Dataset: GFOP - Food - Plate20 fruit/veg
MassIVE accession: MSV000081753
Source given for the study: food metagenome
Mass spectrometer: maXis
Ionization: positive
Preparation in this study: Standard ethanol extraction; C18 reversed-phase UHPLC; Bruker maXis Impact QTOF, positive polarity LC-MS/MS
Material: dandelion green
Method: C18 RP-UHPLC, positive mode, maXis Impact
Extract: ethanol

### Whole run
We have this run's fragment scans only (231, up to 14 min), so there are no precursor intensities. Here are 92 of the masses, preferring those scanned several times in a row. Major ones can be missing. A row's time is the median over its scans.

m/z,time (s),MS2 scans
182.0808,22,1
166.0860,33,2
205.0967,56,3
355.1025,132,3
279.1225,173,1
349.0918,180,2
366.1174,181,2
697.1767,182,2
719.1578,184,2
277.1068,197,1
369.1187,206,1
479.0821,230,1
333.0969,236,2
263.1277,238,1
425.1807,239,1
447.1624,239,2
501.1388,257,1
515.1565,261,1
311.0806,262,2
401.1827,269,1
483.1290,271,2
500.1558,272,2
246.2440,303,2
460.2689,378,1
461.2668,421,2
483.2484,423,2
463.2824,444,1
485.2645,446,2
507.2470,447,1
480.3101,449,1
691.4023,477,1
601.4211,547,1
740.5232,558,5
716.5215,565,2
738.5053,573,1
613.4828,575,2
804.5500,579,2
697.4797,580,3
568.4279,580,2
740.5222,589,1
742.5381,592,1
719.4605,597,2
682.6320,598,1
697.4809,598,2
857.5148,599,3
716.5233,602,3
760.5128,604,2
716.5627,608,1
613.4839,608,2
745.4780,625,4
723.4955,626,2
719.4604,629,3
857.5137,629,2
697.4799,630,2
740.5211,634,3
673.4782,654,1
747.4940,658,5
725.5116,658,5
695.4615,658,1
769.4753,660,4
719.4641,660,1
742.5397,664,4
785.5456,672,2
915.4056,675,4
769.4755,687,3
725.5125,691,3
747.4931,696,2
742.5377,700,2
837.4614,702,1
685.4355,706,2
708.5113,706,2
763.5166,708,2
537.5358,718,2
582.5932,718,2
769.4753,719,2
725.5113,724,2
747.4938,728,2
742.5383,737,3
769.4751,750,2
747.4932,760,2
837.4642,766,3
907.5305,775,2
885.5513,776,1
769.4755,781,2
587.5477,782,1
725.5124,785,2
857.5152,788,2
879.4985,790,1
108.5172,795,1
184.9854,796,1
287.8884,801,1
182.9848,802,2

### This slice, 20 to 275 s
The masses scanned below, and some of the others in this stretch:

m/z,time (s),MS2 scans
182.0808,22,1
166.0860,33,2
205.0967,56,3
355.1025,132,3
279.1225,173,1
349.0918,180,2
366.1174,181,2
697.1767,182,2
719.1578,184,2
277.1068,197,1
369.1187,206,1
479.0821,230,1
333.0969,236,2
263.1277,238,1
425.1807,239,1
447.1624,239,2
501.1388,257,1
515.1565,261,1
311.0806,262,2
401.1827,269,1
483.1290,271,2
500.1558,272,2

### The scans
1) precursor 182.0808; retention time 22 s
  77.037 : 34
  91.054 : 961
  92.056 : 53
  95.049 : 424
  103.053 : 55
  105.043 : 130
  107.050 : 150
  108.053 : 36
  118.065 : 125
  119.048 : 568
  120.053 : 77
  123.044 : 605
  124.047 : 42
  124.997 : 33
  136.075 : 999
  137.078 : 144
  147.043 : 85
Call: Tyrosine, C9H11NO3, [M+H]+, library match (level 2). SMILES NC(Cc1ccc(O)cc1)C(=O)O No standard was run, so an isomer is possible.
Annotated peaks: 77.037: C6H5+ phenyl; 91.054: C7H7+ benzyl/tropylium; 95.049: C6H7O+ (piece *c1ccc(O)cc1); 103.053: C8H7+; 107.050: C7H7O+ hydroxybenzyl; 118.065: C8H8N+; 119.048: C8H7O+; 123.044: C7H7O2+; 136.075: C8H10NO+ tyrosine immonium; 147.043: C9H7O2+

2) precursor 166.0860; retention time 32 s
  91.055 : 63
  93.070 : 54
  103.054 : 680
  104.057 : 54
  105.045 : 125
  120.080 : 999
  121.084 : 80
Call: [M+H]+, C9H11NO2, NC(Cc1ccccc1)C(=O)O, Phenylalanine [level 2]. (Carboxylic acids and derivatives).
Annotated peaks: 91.055: C7H7+ benzyl/tropylium; 93.070: C7H9+ (piece *Cc1ccccc1); 103.054: C8H7+; 120.080: C8H10N+ phenylalanine immonium

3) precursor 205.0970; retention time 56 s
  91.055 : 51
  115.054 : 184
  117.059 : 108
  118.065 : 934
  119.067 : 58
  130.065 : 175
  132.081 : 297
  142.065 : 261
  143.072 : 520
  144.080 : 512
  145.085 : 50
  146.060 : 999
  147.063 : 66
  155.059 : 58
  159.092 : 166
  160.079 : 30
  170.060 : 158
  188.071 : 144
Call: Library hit: Tryptophan; C11H12N2O2; [M+H]+; c1[nH]c2ccccc2c1CC(N)C(=O)O.
Annotated peaks: 91.055: C7H7+; 115.054: C9H7+; 118.065: C8H8N+ (piece *c1c[nH]c2ccccc12); 130.065: C9H8N+ indolylmethyl (quinolinium); 132.081: C9H10N+ (piece *Cc1c[nH]c2ccccc12); 142.065: C10H8N+; 143.072: C10H9N+•; 144.080: C10H10N+; 146.060: C9H8NO+; 159.092: C10H11N2+ tryptophan immonium; 170.060: C11H8NO+; 188.071: C11H10NO2+

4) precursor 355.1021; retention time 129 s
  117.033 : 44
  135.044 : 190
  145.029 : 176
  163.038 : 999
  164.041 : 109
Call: Putatively Chlorogenic Acid (C16H18O9, [M+H]+): O=C(C=Cc1ccc(O)c(O)c1)OC1CC(O)(C(=O)O)CC(O)C1O Alternative with the same formula: Cryptochlorogenic acid (O=C(C=Cc1ccc(O)c(O)c1)OC1C(O)CC(O)(C(=O)O)CC1O). (Organooxygen compounds).
Annotated peaks: 117.033: C8H5O+; 135.044: C8H7O2+; 145.029: C9H5O2+; 163.038: C9H7O3+

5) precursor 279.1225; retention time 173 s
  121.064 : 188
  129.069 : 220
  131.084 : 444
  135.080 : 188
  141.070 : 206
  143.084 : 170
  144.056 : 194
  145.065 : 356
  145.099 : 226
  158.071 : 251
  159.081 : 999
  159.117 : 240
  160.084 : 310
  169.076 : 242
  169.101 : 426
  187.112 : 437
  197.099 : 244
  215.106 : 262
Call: [M+H]+ of C15H18O5; best candidate, uncertain: 11-B,13-Dihydro-lactucin, CC1=C2C(=O)C=C(CO)C2C2OC(=O)C(C)C2C(O)C1.
Annotated peaks: 121.064: C8H9O+; 129.069: C10H9+; 135.080: C9H11O+; 141.070: C11H9+; 143.084: C11H11+; 144.056: C10H8O+•; 145.065: C10H9O+; 158.071: C11H10O+•; 159.081: C11H11O+; 159.117: C12H15+; 169.101: C13H13+; 187.112: C13H15O+; 215.106: C14H15O2+
Structure candidates for C15H18O5 [M+H]+, most likely first: 11-B,13-Dihydro-lactucin, CC1=C2C(=O)C=C(CO)C2C2OC(=O)C(C)C2C(O)C1, p=51%; CC1=CC(=O)C2=C(CO)CC(O)C3C(C)C(=O)OC3C12, p=4%; not listed, p=45%

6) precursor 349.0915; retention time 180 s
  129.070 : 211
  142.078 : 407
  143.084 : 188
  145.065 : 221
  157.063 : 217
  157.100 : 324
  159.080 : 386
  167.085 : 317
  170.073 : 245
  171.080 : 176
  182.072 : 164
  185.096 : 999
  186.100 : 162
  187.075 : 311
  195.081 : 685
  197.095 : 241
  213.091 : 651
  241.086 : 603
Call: Tentative composition C17H17O8+.
Annotated peaks: 129.070: C10H9+; 142.078: C11H10+•; 143.084: C11H11+; 145.065: C10H9O+; 157.063: C11H9O+; 157.100: C12H13+; 159.080: C11H11O+; 167.085: C13H11+; 170.073: C12H10O+•; 171.080: C12H11O+; 182.072: C13H10O+•; 185.096: C13H13O+; 187.075: C12H11O2+; 195.081: C14H11O+; 197.095: C14H13O+; 213.091: C14H13O2+; 241.086: C15H13O3+

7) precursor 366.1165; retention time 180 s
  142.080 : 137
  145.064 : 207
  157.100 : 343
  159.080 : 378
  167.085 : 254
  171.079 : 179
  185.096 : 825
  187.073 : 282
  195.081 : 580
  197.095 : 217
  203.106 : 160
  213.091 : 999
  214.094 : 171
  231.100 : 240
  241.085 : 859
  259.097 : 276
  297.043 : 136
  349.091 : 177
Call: Likely formula C17H16O8 ([M+NH4]+, ion C17H20NO8+).
Annotated peaks: 145.064: C10H9O+; 157.100: C12H13+; 159.080: C11H11O+; 167.085: C13H11+; 171.079: C12H11O+; 185.096: C13H13O+; 195.081: C14H11O+; 197.095: C14H13O+; 203.106: C13H15O2+; 213.091: C14H13O2+; 231.100: C14H15O3+; 241.085: C15H13O3+; 259.097: C15H15O4+; 349.091: C17H17O8+

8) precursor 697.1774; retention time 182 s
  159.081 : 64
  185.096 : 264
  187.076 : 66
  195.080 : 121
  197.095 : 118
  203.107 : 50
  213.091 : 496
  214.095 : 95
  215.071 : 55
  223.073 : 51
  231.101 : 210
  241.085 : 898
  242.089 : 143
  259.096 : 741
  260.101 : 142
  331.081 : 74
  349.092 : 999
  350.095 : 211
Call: Comes out with scan 7, and together they fit one molecule, C17H16O8, as [M+NH4]+ there and [2M+H]+ here. So this ion is probably C34H33O16+.
Annotated peaks: 159.081: C11H11O+; 185.096: C13H13O+; 187.076: C12H11O2+; 195.080: C14H11O+; 197.095: C14H13O+; 203.107: C13H15O2+; 213.091: C14H13O2+; 215.071: C13H11O3+; 231.101: C14H15O3+; 241.085: C15H13O3+; 259.096: C15H15O4+; 331.081: C17H15O7+; 349.092: C17H17O8+

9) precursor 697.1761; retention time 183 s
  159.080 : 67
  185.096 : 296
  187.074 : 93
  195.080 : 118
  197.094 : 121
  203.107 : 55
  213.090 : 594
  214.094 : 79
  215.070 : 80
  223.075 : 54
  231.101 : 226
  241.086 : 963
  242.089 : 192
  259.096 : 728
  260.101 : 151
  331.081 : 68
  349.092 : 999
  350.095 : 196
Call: Comes out with scan 7, and the two masses fit one molecule, C17H16O8, as [M+NH4]+ there and [2M+H]+ here. That would make the ion C34H33O16+.
Annotated peaks: 159.080: C11H11O+; 185.096: C13H13O+; 187.074: C12H11O2+; 195.080: C14H11O+; 203.107: C13H15O2+; 213.090: C14H13O2+; 215.070: C13H11O3+; 223.075: C15H11O2+; 231.101: C14H15O3+; 241.086: C15H13O3+; 259.096: C15H15O4+; 331.081: C17H15O7+; 349.092: C17H17O8+

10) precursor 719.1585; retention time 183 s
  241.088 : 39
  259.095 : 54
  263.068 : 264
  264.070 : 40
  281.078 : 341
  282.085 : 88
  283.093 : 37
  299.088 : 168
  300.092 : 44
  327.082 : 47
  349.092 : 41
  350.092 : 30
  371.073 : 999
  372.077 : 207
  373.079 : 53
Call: Comes out with scan 7, and together they fit one molecule, C17H16O8, as [M+NH4]+ there and [2M+Na]+ here. That would make the ion C34H32NaO16+.
Annotated peaks: 281.078: C15H14NaO4+; 299.088: C15H16NaO5+; 349.092: C17H17O8+

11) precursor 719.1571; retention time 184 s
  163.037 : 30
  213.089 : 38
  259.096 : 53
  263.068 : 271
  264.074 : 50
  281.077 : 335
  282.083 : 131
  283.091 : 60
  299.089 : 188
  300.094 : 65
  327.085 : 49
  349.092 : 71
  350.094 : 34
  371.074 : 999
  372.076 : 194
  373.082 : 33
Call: Elutes with scan 7, and together they fit one molecule, C17H16O8, as [M+NH4]+ there and [2M+Na]+ here. So this ion is probably C34H32NaO16+.
Annotated peaks: 259.096: C15H15O4+; 263.068: C15H12NaO3+; 281.077: C15H14NaO4+; 349.092: C17H17O8+

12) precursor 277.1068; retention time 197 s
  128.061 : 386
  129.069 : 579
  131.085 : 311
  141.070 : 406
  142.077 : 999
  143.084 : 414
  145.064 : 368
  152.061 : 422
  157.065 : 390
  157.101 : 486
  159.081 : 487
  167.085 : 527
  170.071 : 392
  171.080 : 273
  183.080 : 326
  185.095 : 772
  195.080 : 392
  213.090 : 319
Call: [M+H]+ of C15H16O5; a weak lead is Lactucin, C=C1C(=O)OC2C3C(CO)=CC(=O)C3=C(C)CC(O)C12 or something close to it.
Annotated peaks: 128.061: C10H8+•; 129.069: C10H9+; 131.085: C10H11+; 141.070: C11H9+; 142.077: C11H10+•; 145.064: C10H9O+; 152.061: C12H8+•; 157.065: C11H9O+; 157.101: C12H13+; 159.081: C11H11O+; 167.085: C13H11+; 171.080: C12H11O+; 183.080: C13H11O+; 185.095: C13H13O+; 195.080: C14H11O+; 213.090: C14H13O2+
Structure candidates for C15H16O5 [M+H]+, most likely first: Lactucin, C=C1C(=O)OC2C3C(CO)=CC(=O)C3=C(C)CC(O)C12, p=26%; not listed, p=74%

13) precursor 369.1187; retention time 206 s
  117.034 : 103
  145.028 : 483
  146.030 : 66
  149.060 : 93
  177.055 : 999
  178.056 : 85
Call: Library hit: 4-Feruloylquinic acid; C17H20O9; [M+H]+; COc1cc(C=CC(=O)OC2C(O)CC(O)(C(=O)O)CC2O)ccc1O. The isomer 3-O-Feruloylquinic acid (COc1cc(C=CC(=O)OC2CC(O)(C(=O)O)CC(O)C2O)ccc1O) fits about as well. Class: Organic oxygen compounds / Organooxygen compounds.
Annotated peaks: 117.034: C8H5O+; 145.028: C9H5O2+; 149.060: C9H9O2+; 177.055: C10H9O3+

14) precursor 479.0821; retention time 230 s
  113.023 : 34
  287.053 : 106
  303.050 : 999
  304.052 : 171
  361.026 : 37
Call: Likely Quercetin-3-O-glucuronide, O=C(O)C1OC(Oc2c(-c3ccc(O)c(O)c3)oc3cc(O)cc(O)c3c2=O)C(O)C(O)C1O or a close isomer (C21H18O13, [M+H]+). Likely class: Flavonoids.
Annotated peaks: 287.053: C15H11O6+; 303.050: C15H11O7+

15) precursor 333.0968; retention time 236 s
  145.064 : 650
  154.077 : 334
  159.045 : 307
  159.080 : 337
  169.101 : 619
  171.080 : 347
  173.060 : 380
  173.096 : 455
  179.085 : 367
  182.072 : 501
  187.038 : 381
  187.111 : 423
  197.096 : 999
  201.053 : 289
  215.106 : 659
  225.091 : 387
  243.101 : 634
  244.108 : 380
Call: Likely formula C17H16O7 ([M+H]+, ion C17H17O7+).
Annotated peaks: 145.064: C10H9O+; 154.077: C12H10+•; 159.080: C11H11O+; 169.101: C13H13+; 171.080: C12H11O+; 173.060: C11H9O2+; 173.096: C12H13O+; 179.085: C14H11+; 182.072: C13H10O+•; 187.038: C11H7O3+; 187.111: C13H15O+; 197.096: C14H13O+; 201.053: C12H9O3+; 215.106: C14H15O2+; 225.091: C15H13O2+; 243.101: C15H15O3+; 244.108: C15H16O3+•
Structure candidates for C17H16O7 [M+H]+, most likely first: 8-Deoxylactucin 15-oxalate, C=C1C(=O)OC2C1CCC(C)=C1C(=O)C=C(COC(=O)C(=O)O)C12, p=24%; C=C1C(=O)OC2C3C(C)=CC(=O)C3=C(C)CC(OC(=O)C(=O)O)C12 (in silico), p=3%; not listed, p=73%

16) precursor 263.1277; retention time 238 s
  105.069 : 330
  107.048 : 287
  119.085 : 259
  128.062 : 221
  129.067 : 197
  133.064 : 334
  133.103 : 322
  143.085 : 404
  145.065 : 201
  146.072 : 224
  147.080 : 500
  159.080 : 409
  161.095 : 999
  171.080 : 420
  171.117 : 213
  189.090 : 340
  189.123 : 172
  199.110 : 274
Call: Composition C15H19O4+; not identified further. Likely class: Prenol lipids.
Annotated peaks: 105.069: C8H9+; 107.048: C7H7O+; 119.085: C9H11+; 128.062: C10H8+•; 133.064: C9H9O+; 143.085: C11H11+; 145.065: C10H9O+; 146.072: C10H10O+•; 147.080: C10H11O+; 159.080: C11H11O+; 161.095: C11H13O+; 171.080: C12H11O+; 171.117: C13H15+; 189.090: C12H13O2+; 199.110: C14H15O+

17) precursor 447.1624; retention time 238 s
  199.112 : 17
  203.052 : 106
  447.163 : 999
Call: Likely formula C21H28O9 ([M+Na]+, ion C21H28NaO9+). This ion alone may not settle the call.
Annotated peaks: 199.112: C14H15O+; 203.052: C6H12NaO6+; 447.163: precursor

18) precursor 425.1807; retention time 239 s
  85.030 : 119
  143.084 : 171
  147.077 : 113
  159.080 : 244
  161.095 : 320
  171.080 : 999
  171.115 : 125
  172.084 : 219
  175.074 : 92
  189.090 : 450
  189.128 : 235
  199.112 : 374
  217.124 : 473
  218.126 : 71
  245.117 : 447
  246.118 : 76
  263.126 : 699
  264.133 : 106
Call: Comes out with scan 17, and the two masses fit one molecule, C21H28O9, as [M+Na]+ there and [M+H]+ here. So this ion is probably C21H29O9+.
Annotated peaks: 143.084: C11H11+; 159.080: C11H11O+; 161.095: C11H13O+; 171.080: C12H11O+; 175.074: C11H11O2+; 189.090: C12H13O2+; 189.128: C13H17O+; 199.112: C14H15O+; 217.124: C14H17O2+; 245.117: C15H17O3+; 263.126: C15H19O4+

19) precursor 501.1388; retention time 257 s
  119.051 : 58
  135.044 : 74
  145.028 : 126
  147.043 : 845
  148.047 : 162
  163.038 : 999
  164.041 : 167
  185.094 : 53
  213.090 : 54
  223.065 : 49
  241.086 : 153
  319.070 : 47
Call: Likely formula C25H24O11 ([M+H]+, ion C25H25O11+). Likely class: Organooxygen compounds.
Annotated peaks: 135.044: C8H7O2+; 145.028: C9H5O2+; 147.043: C9H7O2+; 163.038: C9H7O3+; 213.090: C14H13O2+; 241.086: C15H13O3+
Structure candidates for C25H24O11 [M+H]+, most likely first: O=C(C=Cc1ccc(O)c(O)c1)OC1CC(O)(C(=O)O)CC(O)C1OC(=O)C=Cc1ccc(O)cc1, p=6%; O=C(C=Cc1cccc(O)c1)OC1CC(O)(C(=O)O)CC(O)C1OC(=O)C=Cc1ccc(O)c(O)c1, p=6%; not listed, p=88%

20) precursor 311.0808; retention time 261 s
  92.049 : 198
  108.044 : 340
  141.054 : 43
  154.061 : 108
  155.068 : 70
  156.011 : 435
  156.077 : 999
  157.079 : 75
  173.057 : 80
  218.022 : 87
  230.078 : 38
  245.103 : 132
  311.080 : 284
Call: Likely Sulfadimethoxine, COc1cc(NS(=O)(=O)c2ccc(N)cc2)nc(OC)n1 (C12H14N4O4S, [M+H]+). Likely class: Benzene and substituted derivatives.
Annotated peaks: 92.049: C6H6N+ (piece *c1ccc(N)cc1); 108.044: C6H6NO+; 141.054: C7H9O3+; 154.061: C6H8N3O2+ (piece *Nc1cc(OC)nc(OC)n1); 156.011: C6H6NO2S+ (piece *S(=O)(=O)c1ccc(N)cc1); 156.077: C6H10N3O2+ (piece *Nc1cc(OC)nc(OC)n1); 173.057: C6H9N2O4+; 218.022: C6H8N3O4S+ (piece *S(=O)(=O)Nc1cc(OC)nc(OC)n1); 245.103: C12H13N4O2+; 311.080: precursor
Structure candidates for C12H14N4O4S [M+H]+, most likely first: Sulfadimethoxine, COc1cc(NS(=O)(=O)c2ccc(N)cc2)nc(OC)n1, p=79%; sulphamoprine, COc1cc(OC)nc(NS(=O)(=O)c2ccc(N)cc2)n1, p=9%; Sulfadoxine, COc1ncnc(NS(=O)(=O)c2ccc(N)cc2)c1OC, p=5%; not listed, p=7%

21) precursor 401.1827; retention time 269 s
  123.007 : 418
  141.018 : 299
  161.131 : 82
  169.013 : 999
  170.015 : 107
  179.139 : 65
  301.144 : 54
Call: Tentative formulas, best first: C18H30N2O6P+, score 0.19.

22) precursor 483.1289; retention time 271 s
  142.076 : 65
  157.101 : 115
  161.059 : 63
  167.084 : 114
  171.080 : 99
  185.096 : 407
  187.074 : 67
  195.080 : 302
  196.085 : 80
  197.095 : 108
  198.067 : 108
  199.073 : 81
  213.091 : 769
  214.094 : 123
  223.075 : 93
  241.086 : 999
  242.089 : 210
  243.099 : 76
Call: Likely lactucopicrin, C=C1C(=O)OC2C3C(COC(=O)C(=O)O)=CC(=O)C3=C(C)CC(OC(=O)Cc3ccc(O)cc3)C12 or a close isomer (C25H22O10, [M+H]+).
Annotated peaks: 157.101: C12H13+; 161.059: C10H9O2+; 167.084: C13H11+; 171.080: C12H11O+; 185.096: C13H13O+; 187.074: C12H11O2+; 195.080: C14H11O+; 197.095: C14H13O+; 198.067: C13H10O2+•; 213.091: C14H13O2+; 223.075: C15H11O2+; 241.086: C15H13O3+
Structure candidates for C25H22O10 [M+H]+, most likely first: lactucopicrin, C=C1C(=O)OC2C3C(COC(=O)C(=O)O)=CC(=O)C3=C(C)CC(OC(=O)Cc3ccc(O)cc3)C12, p=48%; not listed, p=52%

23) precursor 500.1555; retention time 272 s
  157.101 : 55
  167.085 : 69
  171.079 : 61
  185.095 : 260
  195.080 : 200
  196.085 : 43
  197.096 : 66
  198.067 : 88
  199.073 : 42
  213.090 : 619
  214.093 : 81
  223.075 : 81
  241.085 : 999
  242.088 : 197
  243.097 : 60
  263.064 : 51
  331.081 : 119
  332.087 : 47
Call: Elutes with scan 22, and the two masses fit one molecule, C25H22O10, as [M+H]+ there and [M+NH4]+ here. [M+NH4]+ of C25H22O10; a weak lead is lactucopicrin, C=C1C(=O)OC2C3C(COC(=O)C(=O)O)=CC(=O)C3=C(C)CC(OC(=O)Cc3ccc(O)cc3)C12 or something close to it. Likely class: Carboxylic acids and derivatives.
Annotated peaks: 157.101: C12H13+; 167.085: C13H11+; 185.095: C13H13O+; 195.080: C14H11O+; 197.096: C14H13O+; 213.090: C14H13O2+; 223.075: C15H11O2+; 241.085: C15H13O3+; 331.081: C17H15O7+
Structure candidates for C25H22O10 [M+NH4]+, most likely first: lactucopicrin, C=C1C(=O)OC2C3C(COC(=O)C(=O)O)=CC(=O)C3=C(C)CC(OC(=O)Cc3ccc(O)cc3)C12, p=18%; not listed, p=82%

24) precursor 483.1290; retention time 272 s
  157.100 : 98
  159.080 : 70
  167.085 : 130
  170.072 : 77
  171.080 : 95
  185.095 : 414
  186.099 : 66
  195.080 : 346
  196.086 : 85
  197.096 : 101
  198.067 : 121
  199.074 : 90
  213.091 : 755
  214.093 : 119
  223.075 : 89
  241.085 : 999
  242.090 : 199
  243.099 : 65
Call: Likely lactucopicrin, C=C1C(=O)OC2C3C(COC(=O)C(=O)O)=CC(=O)C3=C(C)CC(OC(=O)Cc3ccc(O)cc3)C12 or a close isomer (C25H22O10, [M+H]+).
Annotated peaks: 157.100: C12H13+; 159.080: C11H11O+; 167.085: C13H11+; 171.080: C12H11O+; 185.095: C13H13O+; 195.080: C14H11O+; 197.096: C14H13O+; 198.067: C13H10O2+•; 199.074: C13H11O2+; 213.091: C14H13O2+; 223.075: C15H11O2+; 241.085: C15H13O3+
Structure candidates for C25H22O10 [M+H]+, most likely first: lactucopicrin, C=C1C(=O)OC2C3C(COC(=O)C(=O)O)=CC(=O)C3=C(C)CC(OC(=O)Cc3ccc(O)cc3)C12, p=48%; not listed, p=52%

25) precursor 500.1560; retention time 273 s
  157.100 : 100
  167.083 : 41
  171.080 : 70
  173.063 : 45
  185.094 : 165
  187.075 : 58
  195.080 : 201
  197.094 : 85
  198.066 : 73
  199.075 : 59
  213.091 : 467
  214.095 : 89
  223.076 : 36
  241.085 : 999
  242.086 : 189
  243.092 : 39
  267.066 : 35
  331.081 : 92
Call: Appears at about the same time as scan 22, and together they fit one molecule, C25H22O10, as [M+H]+ there and [M+NH4]+ here. [M+NH4]+ of C25H22O10; a weak lead is lactucopicrin, C=C1C(=O)OC2C3C(COC(=O)C(=O)O)=CC(=O)C3=C(C)CC(OC(=O)Cc3ccc(O)cc3)C12 or something close to it. Likely class: Carboxylic acids and derivatives.
Annotated peaks: 157.100: C12H13+; 171.080: C12H11O+; 187.075: C12H11O2+; 195.080: C14H11O+; 199.075: C13H11O2+; 213.091: C14H13O2+; 241.085: C15H13O3+; 331.081: C17H15O7+
Structure candidates for C25H22O10 [M+NH4]+, most likely first: lactucopicrin, C=C1C(=O)OC2C3C(COC(=O)C(=O)O)=CC(=O)C3=C(C)CC(OC(=O)Cc3ccc(O)cc3)C12, p=18%; not listed, p=82%

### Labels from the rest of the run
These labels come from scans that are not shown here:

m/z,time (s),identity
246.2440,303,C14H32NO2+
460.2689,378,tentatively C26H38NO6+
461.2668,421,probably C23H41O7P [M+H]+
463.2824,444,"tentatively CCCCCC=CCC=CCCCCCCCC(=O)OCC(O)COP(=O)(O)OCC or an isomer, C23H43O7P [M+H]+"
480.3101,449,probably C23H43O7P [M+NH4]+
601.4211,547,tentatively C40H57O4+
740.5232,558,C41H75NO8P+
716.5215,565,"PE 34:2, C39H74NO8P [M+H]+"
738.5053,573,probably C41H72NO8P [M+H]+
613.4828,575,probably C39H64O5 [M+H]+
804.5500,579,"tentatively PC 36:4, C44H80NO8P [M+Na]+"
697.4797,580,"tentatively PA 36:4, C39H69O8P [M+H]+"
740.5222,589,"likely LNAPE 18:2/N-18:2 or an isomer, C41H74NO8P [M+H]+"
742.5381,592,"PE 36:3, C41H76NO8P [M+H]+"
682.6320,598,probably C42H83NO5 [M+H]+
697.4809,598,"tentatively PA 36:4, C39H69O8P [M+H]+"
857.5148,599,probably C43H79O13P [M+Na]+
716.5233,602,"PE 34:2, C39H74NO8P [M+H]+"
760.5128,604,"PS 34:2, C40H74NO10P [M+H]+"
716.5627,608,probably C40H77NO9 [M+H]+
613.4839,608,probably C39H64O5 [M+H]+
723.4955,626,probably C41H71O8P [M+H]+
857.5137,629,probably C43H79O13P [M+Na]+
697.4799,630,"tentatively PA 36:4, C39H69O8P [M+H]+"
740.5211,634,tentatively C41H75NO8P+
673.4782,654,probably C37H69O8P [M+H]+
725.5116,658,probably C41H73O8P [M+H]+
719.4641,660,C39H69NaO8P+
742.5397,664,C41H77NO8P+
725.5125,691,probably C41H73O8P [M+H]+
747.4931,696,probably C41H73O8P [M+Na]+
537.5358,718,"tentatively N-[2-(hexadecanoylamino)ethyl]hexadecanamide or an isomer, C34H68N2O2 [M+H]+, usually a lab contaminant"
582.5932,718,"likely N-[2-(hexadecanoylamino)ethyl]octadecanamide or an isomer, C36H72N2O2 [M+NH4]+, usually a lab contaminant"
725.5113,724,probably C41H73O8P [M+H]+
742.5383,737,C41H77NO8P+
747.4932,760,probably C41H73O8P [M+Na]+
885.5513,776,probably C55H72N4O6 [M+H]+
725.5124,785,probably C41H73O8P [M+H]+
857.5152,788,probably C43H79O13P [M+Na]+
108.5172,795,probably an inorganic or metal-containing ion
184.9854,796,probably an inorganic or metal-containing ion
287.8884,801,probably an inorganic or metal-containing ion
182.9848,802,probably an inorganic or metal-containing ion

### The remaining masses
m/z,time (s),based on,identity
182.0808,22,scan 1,"putatively Tyrosine, C9H11NO3 [M+H]+"
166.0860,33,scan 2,"putatively Phenylalanine, C9H11NO2 [M+H]+"
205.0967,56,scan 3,"putatively Tryptophan, C11H12N2O2 [M+H]+"
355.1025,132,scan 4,"putatively Chlorogenic Acid or an isomer, C16H18O9 [M+H]+"
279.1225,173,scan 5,"tentatively 11-B,13-Dihydro-lactucin, C15H18O5 [M+H]+"
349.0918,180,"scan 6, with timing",probably [M+H]+ of the molecule that gives 366.1174 (C17H16O8)
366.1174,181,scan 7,probably C17H16O8 [M+NH4]+
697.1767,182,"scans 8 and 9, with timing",probably [2M+H]+ of the molecule that gives 366.1174 (C17H16O8)
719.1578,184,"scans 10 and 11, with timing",probably [2M+Na]+ of the molecule that gives 366.1174 (C17H16O8)
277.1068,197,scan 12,"tentatively Lactucin or an isomer, C15H16O5 [M+H]+"
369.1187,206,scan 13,"putatively 4-Feruloylquinic acid or an isomer, C17H20O9 [M+H]+"
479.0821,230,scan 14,"likely Quercetin-3-O-glucuronide or an isomer, C21H18O13 [M+H]+"
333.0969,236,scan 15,probably C17H16O7 [M+H]+
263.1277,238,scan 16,C15H19O4+
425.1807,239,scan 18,probably C21H28O9 [M+H]+
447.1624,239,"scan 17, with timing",probably [M+Na]+ of the molecule that gives 425.1807 (C21H28O9)
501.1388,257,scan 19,probably C25H24O11 [M+H]+
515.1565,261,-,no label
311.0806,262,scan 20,"likely Sulfadimethoxine, C12H14N4O4S [M+H]+, often an added standard"
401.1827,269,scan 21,no label
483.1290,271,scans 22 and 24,"likely lactucopicrin or an isomer, C25H22O10 [M+H]+"
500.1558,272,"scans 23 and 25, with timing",probably [M+NH4]+ of the molecule that gives 483.1290 (likely lactucopicrin or an isomer)
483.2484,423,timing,probably [M+Na]+ of the molecule that gives 461.2668 (C23H41O7P)
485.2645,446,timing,probably [M+Na]+ of the molecule that gives 463.2824 (tentatively CCCCCC=CCC=CCCCCCCCC(=O)OCC(O)COP(=O)(O)OCC or an isomer)
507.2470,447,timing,probably [M+2Na-H]+ of the molecule that gives 463.2824 (tentatively CCCCCC=CCC=CCCCCCCCC(=O)OCC(O)COP(=O)(O)OCC or an isomer)
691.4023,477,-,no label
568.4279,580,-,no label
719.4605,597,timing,probably [M+Na]+ of the molecule that gives 697.4809 (tentatively PA 36:4)
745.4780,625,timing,probably [M+Na]+ of the molecule that gives 723.4955 (C41H71O8P)
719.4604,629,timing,probably [M+Na]+ of the molecule that gives 697.4799 (tentatively PA 36:4)
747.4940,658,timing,probably [M+Na]+ of the molecule that gives 725.5116 (C41H73O8P)
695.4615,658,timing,probably [M+Na]+ of the molecule that gives 673.4782 (C37H69O8P)
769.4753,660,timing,probably [M+2Na-H]+ of the molecule that gives 725.5116 (C41H73O8P)
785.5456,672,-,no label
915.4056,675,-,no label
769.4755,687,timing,probably [M+2Na-H]+ of the molecule that gives 725.5125 (C41H73O8P)
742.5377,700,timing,probably [M+NH4]+ of the molecule that gives 747.4931 (C41H73O8P)
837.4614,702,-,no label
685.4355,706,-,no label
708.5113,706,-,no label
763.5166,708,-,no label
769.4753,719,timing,probably [M+2Na-H]+ of the molecule that gives 725.5113 (C41H73O8P)
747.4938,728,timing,probably [M+Na]+ of the molecule that gives 725.5113 (C41H73O8P)
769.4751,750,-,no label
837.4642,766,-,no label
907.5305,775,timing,probably [M+Na]+ of the molecule that gives 885.5513 (C55H72N4O6)
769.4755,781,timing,probably [M+2Na-H]+ of the molecule that gives 725.5124 (C41H73O8P)
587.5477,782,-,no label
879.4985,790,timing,probably [M+2Na-H]+ of the molecule that gives 857.5152 (C43H79O13P)

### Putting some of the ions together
- At 181 s, 4 masses probably come from one molecule, C17H16O8: 366.1174 [M+NH4]+, 349.0918 [M+H]+, 697.1767 [2M+H]+ and 719.1578 [2M+Na]+.
- At 239 s, 2 masses probably come from one molecule, C21H28O9: 425.1807 [M+H]+ and 447.1624 [M+Na]+.
- At 271 s, 2 masses probably come from one molecule, likely lactucopicrin or an isomer (C25H22O10): 483.1290 [M+H]+ and 500.1558 [M+NH4]+.
- At 421 s, 2 masses probably come from one molecule, C23H41O7P: 461.2668 [M+H]+ and 483.2484 [M+Na]+.
- At 444 s, 3 masses probably come from one molecule, tentatively CCCCCC=CCC=CCCCCCCCC(=O)OCC(O)COP(=O)(O)OCC or an isomer (C23H43O7P): 463.2824 [M+H]+, 485.2645 [M+Na]+ and 507.2470 [M+2Na-H]+.
- At 598 s, 2 masses probably come from one molecule, tentatively PA 36:4 (C39H69O8P): 697.4809 [M+H]+ and 719.4605 [M+Na]+.
- At 626 s, 2 masses probably come from one molecule, C41H71O8P: 723.4955 [M+H]+ and 745.4780 [M+Na]+.
- At 630 s, 2 masses probably come from one molecule, tentatively PA 36:4 (C39H69O8P): 697.4799 [M+H]+ and 719.4604 [M+Na]+.
- At 654 s, 2 masses probably come from one molecule, C37H69O8P: 673.4782 [M+H]+ and 695.4615 [M+Na]+.
- At 658 s, 3 masses probably come from one molecule, C41H73O8P: 725.5116 [M+H]+, 747.4940 [M+Na]+ and 769.4753 [M+2Na-H]+.
- At 691 s, 2 masses probably come from one molecule, C41H73O8P: 725.5125 [M+H]+ and 769.4755 [M+2Na-H]+.
- At 696 s, 2 masses probably come from one molecule, C41H73O8P: 747.4931 [M+Na]+ and 742.5377 [M+NH4]+.
- At 724 s, 3 masses probably come from one molecule, C41H73O8P: 725.5113 [M+H]+, 747.4938 [M+Na]+ and 769.4753 [M+2Na-H]+.
- At 776 s, 2 masses probably come from one molecule, C55H72N4O6: 885.5513 [M+H]+ and 907.5305 [M+Na]+.
- At 785 s, 2 masses probably come from one molecule, C41H73O8P: 725.5124 [M+H]+ and 769.4755 [M+2Na-H]+.
- At 788 s, 2 masses probably come from one molecule, C43H79O13P: 857.5152 [M+Na]+ and 879.4985 [M+2Na-H]+.